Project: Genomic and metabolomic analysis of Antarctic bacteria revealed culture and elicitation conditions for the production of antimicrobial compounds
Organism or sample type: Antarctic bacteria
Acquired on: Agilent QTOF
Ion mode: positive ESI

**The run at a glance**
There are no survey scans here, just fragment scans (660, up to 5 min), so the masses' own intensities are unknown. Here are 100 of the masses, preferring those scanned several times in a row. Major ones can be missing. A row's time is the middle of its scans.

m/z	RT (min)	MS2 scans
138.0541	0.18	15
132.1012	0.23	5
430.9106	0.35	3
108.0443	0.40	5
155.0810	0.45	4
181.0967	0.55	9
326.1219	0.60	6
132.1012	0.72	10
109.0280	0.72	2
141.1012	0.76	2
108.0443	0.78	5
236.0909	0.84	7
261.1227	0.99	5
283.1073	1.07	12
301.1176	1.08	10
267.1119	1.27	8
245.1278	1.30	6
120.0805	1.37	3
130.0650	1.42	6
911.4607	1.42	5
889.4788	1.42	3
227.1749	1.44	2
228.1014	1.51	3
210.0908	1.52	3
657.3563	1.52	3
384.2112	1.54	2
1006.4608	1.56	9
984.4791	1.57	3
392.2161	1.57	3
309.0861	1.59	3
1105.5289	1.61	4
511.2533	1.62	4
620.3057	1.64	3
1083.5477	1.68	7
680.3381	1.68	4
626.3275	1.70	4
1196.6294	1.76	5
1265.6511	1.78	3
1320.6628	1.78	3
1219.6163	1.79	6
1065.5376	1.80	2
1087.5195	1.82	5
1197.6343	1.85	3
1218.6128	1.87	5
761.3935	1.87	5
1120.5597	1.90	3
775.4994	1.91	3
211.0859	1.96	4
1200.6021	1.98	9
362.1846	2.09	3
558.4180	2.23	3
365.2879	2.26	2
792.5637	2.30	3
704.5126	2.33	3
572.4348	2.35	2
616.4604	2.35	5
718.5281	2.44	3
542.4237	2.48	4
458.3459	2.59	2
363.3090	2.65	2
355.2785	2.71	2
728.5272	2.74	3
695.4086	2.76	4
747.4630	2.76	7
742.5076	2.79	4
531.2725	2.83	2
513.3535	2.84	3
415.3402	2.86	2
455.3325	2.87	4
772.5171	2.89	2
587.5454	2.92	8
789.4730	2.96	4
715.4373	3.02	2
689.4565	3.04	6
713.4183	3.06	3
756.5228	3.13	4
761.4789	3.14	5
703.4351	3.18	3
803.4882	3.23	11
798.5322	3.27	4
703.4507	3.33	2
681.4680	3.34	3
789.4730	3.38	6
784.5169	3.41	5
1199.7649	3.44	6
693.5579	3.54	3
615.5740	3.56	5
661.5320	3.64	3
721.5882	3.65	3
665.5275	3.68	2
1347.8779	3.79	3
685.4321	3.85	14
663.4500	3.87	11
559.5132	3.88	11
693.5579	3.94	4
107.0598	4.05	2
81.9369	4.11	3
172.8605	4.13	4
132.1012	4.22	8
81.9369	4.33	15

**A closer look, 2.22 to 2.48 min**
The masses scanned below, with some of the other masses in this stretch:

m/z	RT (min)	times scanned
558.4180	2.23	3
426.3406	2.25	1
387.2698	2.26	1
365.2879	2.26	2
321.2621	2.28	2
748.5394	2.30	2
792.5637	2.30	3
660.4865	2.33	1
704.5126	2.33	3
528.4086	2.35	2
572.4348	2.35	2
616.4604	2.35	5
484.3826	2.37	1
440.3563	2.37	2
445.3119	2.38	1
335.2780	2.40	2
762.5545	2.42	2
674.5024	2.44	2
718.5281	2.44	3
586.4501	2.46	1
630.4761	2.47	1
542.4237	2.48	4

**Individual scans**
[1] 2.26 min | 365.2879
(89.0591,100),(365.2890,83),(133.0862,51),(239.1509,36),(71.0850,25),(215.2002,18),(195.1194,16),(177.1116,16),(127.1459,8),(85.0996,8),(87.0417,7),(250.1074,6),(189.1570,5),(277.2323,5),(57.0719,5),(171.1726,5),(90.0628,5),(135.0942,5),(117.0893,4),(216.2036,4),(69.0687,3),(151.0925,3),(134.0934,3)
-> Ion C19H41O6+, likely [M+H]+ of C19H40O6; structure open. Class: Organooxygen compounds.

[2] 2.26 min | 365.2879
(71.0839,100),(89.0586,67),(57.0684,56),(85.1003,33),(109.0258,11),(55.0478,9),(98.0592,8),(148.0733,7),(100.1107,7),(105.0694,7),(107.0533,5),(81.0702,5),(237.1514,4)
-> Ion C19H41O6+, likely [M+H]+ of C19H40O6; structure open. Class: Organooxygen compounds.
Ranked candidates for C19H40O6 [M+H]+: 3,6,9,12,15-Pentaoxatetracosan-1-ol, CCCCCCCCCOCCOCCOCCOCCOCCO, p=0.37 | CCC(C)CCCCCOCCOCCOCCOCCOCCO, p=0.05 | CCCCCCC(C)COCCOCCOCCOCCOCCO, p=0.03 | other, p=0.55

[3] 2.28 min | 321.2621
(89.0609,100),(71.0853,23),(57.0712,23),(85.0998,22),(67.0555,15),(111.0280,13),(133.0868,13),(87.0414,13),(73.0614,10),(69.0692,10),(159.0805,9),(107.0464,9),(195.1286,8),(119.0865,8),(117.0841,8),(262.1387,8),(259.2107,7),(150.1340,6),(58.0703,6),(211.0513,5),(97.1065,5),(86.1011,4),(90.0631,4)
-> Assigned product ions: 71.0853 C5H11+, 57.0712 C4H9+. Ion C17H37O5+, likely [M+H]+ of C17H36O5; structure open. Class: Organooxygen compounds.
Ranked candidates for C17H36O5 [M+H]+: 2-[2-[2-(2-nonoxyethoxy)ethoxy]ethoxy]ethanol, CCCCCCCCCOCCOCCOCCOCCO, p=0.44 | 2-[2-[2-[2-(6-methyloctoxy)ethoxy]ethoxy]ethoxy]ethanol, CCC(C)CCCCCOCCOCCOCCOCCO, p=0.04 | 2-[2-[2-[2-(7-methyloctoxy)ethoxy]ethoxy]ethoxy]ethanol, CC(C)CCCCCCOCCOCCOCCOCCO, p=0.04 | 2-[2-[2-[2-(2-methyloctoxy)ethoxy]ethoxy]ethoxy]ethanol, CCCCCCC(C)COCCOCCOCCOCCO, p=0.04 | other, p=0.44

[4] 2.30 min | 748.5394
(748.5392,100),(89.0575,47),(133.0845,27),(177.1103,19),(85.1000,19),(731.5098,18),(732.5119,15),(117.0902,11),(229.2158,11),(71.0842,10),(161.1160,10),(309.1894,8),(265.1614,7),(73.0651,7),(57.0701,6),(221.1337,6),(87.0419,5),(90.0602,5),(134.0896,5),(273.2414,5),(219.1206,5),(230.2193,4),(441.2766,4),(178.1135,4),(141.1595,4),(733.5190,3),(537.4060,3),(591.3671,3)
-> Assigned ions: 177.1103 C8H17O4+, 133.0845 C6H13O3+. Composition C36H78NO14+; not identified further. Class: Organooxygen compounds.

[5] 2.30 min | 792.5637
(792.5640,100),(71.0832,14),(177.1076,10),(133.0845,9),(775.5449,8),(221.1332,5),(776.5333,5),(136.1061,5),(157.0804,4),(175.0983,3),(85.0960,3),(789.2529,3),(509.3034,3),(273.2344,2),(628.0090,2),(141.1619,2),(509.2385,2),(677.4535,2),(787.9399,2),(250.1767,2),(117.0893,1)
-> Tentative composition C38H82NO15+. This scan alone may not settle the call.

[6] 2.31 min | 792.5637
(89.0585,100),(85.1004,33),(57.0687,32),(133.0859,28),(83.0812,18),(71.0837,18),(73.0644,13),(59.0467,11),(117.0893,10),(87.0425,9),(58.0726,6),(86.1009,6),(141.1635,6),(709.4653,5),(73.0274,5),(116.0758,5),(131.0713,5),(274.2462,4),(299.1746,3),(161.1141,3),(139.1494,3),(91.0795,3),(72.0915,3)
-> Fragment formulas: 89.0585 C4H9O2+, 85.1004 C6H13+. [M+NH4]+ of C38H78O15; a weak lead is CCCCCCCCCCOCCOCCOCCOCCOCCOCCOCCOCCOCCOCCOCCOCCOCCOCCO or something close to it. Class: Organooxygen compounds.

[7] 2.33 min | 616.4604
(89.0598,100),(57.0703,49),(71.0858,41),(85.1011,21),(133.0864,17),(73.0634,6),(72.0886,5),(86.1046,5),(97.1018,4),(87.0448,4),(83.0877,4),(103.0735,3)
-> Ion C30H66NO11+, likely [M+NH4]+ of C30H62O11; structure open. Class: Organooxygen compounds.
Ranked candidates for C30H62O11 [M+NH4]+: CCCCCCCCCCOCCOCCOCCOCCOCCOCCOCCOCCOCCOCCO, p=0.46 | other, p=0.54

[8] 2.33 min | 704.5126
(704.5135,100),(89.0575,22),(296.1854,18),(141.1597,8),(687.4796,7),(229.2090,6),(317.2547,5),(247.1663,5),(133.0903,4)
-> Tentative composition C38H75NO8P+. This scan alone may not settle the call.

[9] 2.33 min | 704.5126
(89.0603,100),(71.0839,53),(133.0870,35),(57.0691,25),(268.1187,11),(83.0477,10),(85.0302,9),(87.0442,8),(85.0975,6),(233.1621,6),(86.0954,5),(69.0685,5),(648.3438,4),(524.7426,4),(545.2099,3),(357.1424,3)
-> Fragment formulas: 133.0870 C6H13O3+, 89.0603 C4H9O2+, 71.0839 C5H11+, 57.0691 C4H9+. [M+NH4]+ of C34H70O13; a weak lead is CCCCCCCCCCOCCOCCOCCOCCOCCOCCOCCOCCOCCOCCOCCOCCO or something close to it. Class: Organooxygen compounds.

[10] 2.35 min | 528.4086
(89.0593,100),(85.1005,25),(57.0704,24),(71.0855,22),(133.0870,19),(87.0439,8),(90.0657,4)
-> Likely CCCCCCCCCCOCCOCCOCCOCCOCCOCCOCCOCCO or a close isomer (C26H54O9, [M+NH4]+). Class: Organooxygen compounds.

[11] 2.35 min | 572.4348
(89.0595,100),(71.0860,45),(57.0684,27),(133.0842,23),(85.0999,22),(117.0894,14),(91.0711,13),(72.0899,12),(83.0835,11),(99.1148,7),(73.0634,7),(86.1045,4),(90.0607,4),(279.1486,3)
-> Peaks explained: 133.0842 C6H13O3+, 117.0894 C6H13O2+, 89.0595 C4H9O2+, 85.0999 C6H13+, 71.0860 C5H11+, 57.0684 C4H9+. [M+NH4]+ of C28H58O10; a weak lead is CCCCCCCCCCOCCOCCOCCOCCOCCOCCOCCOCCOCCO or something close to it. Class: Organooxygen compounds.

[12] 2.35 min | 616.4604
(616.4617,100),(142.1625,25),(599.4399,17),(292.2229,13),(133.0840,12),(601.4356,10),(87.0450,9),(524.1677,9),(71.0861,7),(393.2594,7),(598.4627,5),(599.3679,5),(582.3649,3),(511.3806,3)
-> Composition C30H66NO11+; not identified further. This scan alone may not settle the call.

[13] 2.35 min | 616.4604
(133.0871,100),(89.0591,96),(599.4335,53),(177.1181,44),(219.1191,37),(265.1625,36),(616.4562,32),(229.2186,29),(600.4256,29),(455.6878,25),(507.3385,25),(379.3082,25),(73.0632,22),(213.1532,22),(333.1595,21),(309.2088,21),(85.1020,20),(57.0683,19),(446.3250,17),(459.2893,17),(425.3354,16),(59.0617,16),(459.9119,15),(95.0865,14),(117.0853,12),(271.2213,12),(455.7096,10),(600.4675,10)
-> Tentative composition C30H66NO11+.

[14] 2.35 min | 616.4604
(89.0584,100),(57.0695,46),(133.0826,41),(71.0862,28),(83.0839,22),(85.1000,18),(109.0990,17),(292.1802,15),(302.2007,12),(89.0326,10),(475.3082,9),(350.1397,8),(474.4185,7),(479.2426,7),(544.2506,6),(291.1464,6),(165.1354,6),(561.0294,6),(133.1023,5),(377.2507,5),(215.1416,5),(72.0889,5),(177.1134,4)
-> Ion C30H66NO11+, likely [M+NH4]+ of C30H62O11; structure open. Class: Organooxygen compounds.
Ranked candidates for C30H62O11 [M+NH4]+: CCCCCCCCCCOCCOCCOCCOCCOCCOCCOCCOCCOCCOCCO, p=0.48 | CC(C)CCCCCCCOCCOCCOCCOCCOCCOCCOCCOCCOCCOCCO (in silico), p=0.03 | other, p=0.49

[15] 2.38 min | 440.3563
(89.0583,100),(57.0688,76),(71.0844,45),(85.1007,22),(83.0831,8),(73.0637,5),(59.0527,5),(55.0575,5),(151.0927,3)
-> Peaks explained: 89.0583 C4H9O2+, 71.0844 C5H11+, 57.0688 C4H9+. [M+NH4]+ of C22H46O7; a weak lead is CCCCCCCCCCOCCOCCOCCOCCOCCOCCO or something close to it. Class: Organooxygen compounds.

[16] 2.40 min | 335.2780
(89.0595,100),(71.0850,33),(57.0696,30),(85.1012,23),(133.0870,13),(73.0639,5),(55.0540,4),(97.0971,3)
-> Fragments: 85.1012 C6H13+, 73.0639 C4H9O+, 71.0850 C5H11+, 57.0696 C4H9+. [M+H]+ of C18H38O5; a weak lead is 2-[2-[2-(2-decoxyethoxy)ethoxy]ethoxy]ethanol, CCCCCCCCCCOCCOCCOCCOCCO or something close to it. Class: Organooxygen compounds.

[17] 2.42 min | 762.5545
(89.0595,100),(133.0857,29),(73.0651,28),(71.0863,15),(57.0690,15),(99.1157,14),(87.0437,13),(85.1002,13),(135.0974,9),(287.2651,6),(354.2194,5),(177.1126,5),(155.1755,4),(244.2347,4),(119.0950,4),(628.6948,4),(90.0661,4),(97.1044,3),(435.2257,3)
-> Ion C37H80NO14+, likely [M+NH4]+ of C37H76O14; structure open. Class: Organooxygen compounds.
Ranked candidates for C37H76O14 [M+NH4]+: CCCCCCCCCCCOCCOCCOCCOCCOCCOCCOCCOCCOCCOCCOCCOCCOCCO, p=0.46 | other, p=0.54

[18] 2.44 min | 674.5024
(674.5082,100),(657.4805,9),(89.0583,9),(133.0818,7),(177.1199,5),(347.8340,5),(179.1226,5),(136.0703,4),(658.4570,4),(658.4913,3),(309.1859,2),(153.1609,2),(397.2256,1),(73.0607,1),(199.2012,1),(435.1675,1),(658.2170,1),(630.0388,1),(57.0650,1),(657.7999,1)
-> Composition C33H72NO12+; not identified further. This scan alone may not settle the call.

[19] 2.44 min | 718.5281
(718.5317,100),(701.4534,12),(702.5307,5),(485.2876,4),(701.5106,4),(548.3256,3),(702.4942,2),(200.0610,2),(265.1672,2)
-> Tentative composition C35H76NO13+. This scan alone may not settle the call.

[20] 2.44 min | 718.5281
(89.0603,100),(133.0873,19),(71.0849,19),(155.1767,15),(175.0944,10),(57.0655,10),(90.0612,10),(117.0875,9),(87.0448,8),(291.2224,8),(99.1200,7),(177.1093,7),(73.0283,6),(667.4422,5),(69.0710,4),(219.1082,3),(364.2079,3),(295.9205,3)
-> Ion C35H76NO13+, likely [M+NH4]+ of C35H72O13; structure open. Class: Organooxygen compounds.
Ranked candidates for C35H72O13 [M+NH4]+: CCCCCCCCCCCOCCOCCOCCOCCOCCOCCOCCOCCOCCOCCOCCOCCO, p=0.48 | other, p=0.52

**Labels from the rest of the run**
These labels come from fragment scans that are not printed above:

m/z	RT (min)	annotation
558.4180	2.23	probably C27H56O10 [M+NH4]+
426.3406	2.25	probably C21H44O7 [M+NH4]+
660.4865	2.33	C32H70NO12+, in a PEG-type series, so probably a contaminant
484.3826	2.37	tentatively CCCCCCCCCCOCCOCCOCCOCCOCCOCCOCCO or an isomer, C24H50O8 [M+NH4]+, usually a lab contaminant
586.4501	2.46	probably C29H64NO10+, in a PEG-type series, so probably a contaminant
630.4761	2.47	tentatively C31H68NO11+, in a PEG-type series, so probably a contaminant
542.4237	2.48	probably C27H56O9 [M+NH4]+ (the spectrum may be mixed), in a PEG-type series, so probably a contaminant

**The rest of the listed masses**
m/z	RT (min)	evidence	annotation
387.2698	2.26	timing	probably [M+Na]+ of the molecule that gives 365.2879 (C19H40O6)
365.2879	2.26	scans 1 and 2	probably C19H40O6 [M+H]+
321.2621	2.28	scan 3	probably C17H36O5 [M+H]+
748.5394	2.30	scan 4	C36H78NO14+, in a PEG-type series, so probably a contaminant
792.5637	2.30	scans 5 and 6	tentatively CCCCCCCCCCOCCOCCOCCOCCOCCOCCOCCOCCOCCOCCOCCOCCOCCOCCO or an isomer, C38H78O15 [M+NH4]+, usually a lab contaminant
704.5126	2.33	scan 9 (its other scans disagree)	tentatively CCCCCCCCCCOCCOCCOCCOCCOCCOCCOCCOCCOCCOCCOCCOCCO or an isomer, C34H70O13 [M+NH4]+, usually a lab contaminant
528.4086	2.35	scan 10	likely CCCCCCCCCCOCCOCCOCCOCCOCCOCCOCCOCCO or an isomer, C26H54O9 [M+NH4]+, usually a lab contaminant
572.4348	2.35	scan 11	tentatively CCCCCCCCCCOCCOCCOCCOCCOCCOCCOCCOCCOCCO or an isomer, C28H58O10 [M+NH4]+, usually a lab contaminant
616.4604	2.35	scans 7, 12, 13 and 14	probably C30H62O11 [M+NH4]+, in a PEG-type series, so probably a contaminant
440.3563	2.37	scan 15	tentatively CCCCCCCCCCOCCOCCOCCOCCOCCOCCO or an isomer, C22H46O7 [M+NH4]+, usually a lab contaminant
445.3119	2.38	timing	probably [M+Na]+ of the molecule that gives 440.3563 (tentatively CCCCCCCCCCOCCOCCOCCOCCOCCOCCO or an isomer), usually a lab contaminant
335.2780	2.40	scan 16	tentatively 2-[2-[2-(2-decoxyethoxy)ethoxy]ethoxy]ethanol or an isomer, C18H38O5 [M+H]+, usually a lab contaminant
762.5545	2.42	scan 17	probably C37H76O14 [M+NH4]+, in a PEG-type series, so probably a contaminant
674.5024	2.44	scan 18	probably C33H72NO12+, in a PEG-type series, so probably a contaminant
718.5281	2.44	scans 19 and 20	probably C35H72O13 [M+NH4]+, in a PEG-type series, so probably a contaminant

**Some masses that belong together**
- At 2.26 min, 2 masses probably come from one molecule, C19H40O6: 365.2879 [M+H]+ and 387.2698 [M+Na]+.
- At 2.37 min, 2 masses probably come from one molecule, tentatively CCCCCCCCCCOCCOCCOCCOCCOCCOCCO or an isomer (C22H46O7), usually a lab contaminant: 440.3563 [M+NH4]+ and 445.3119 [M+Na]+.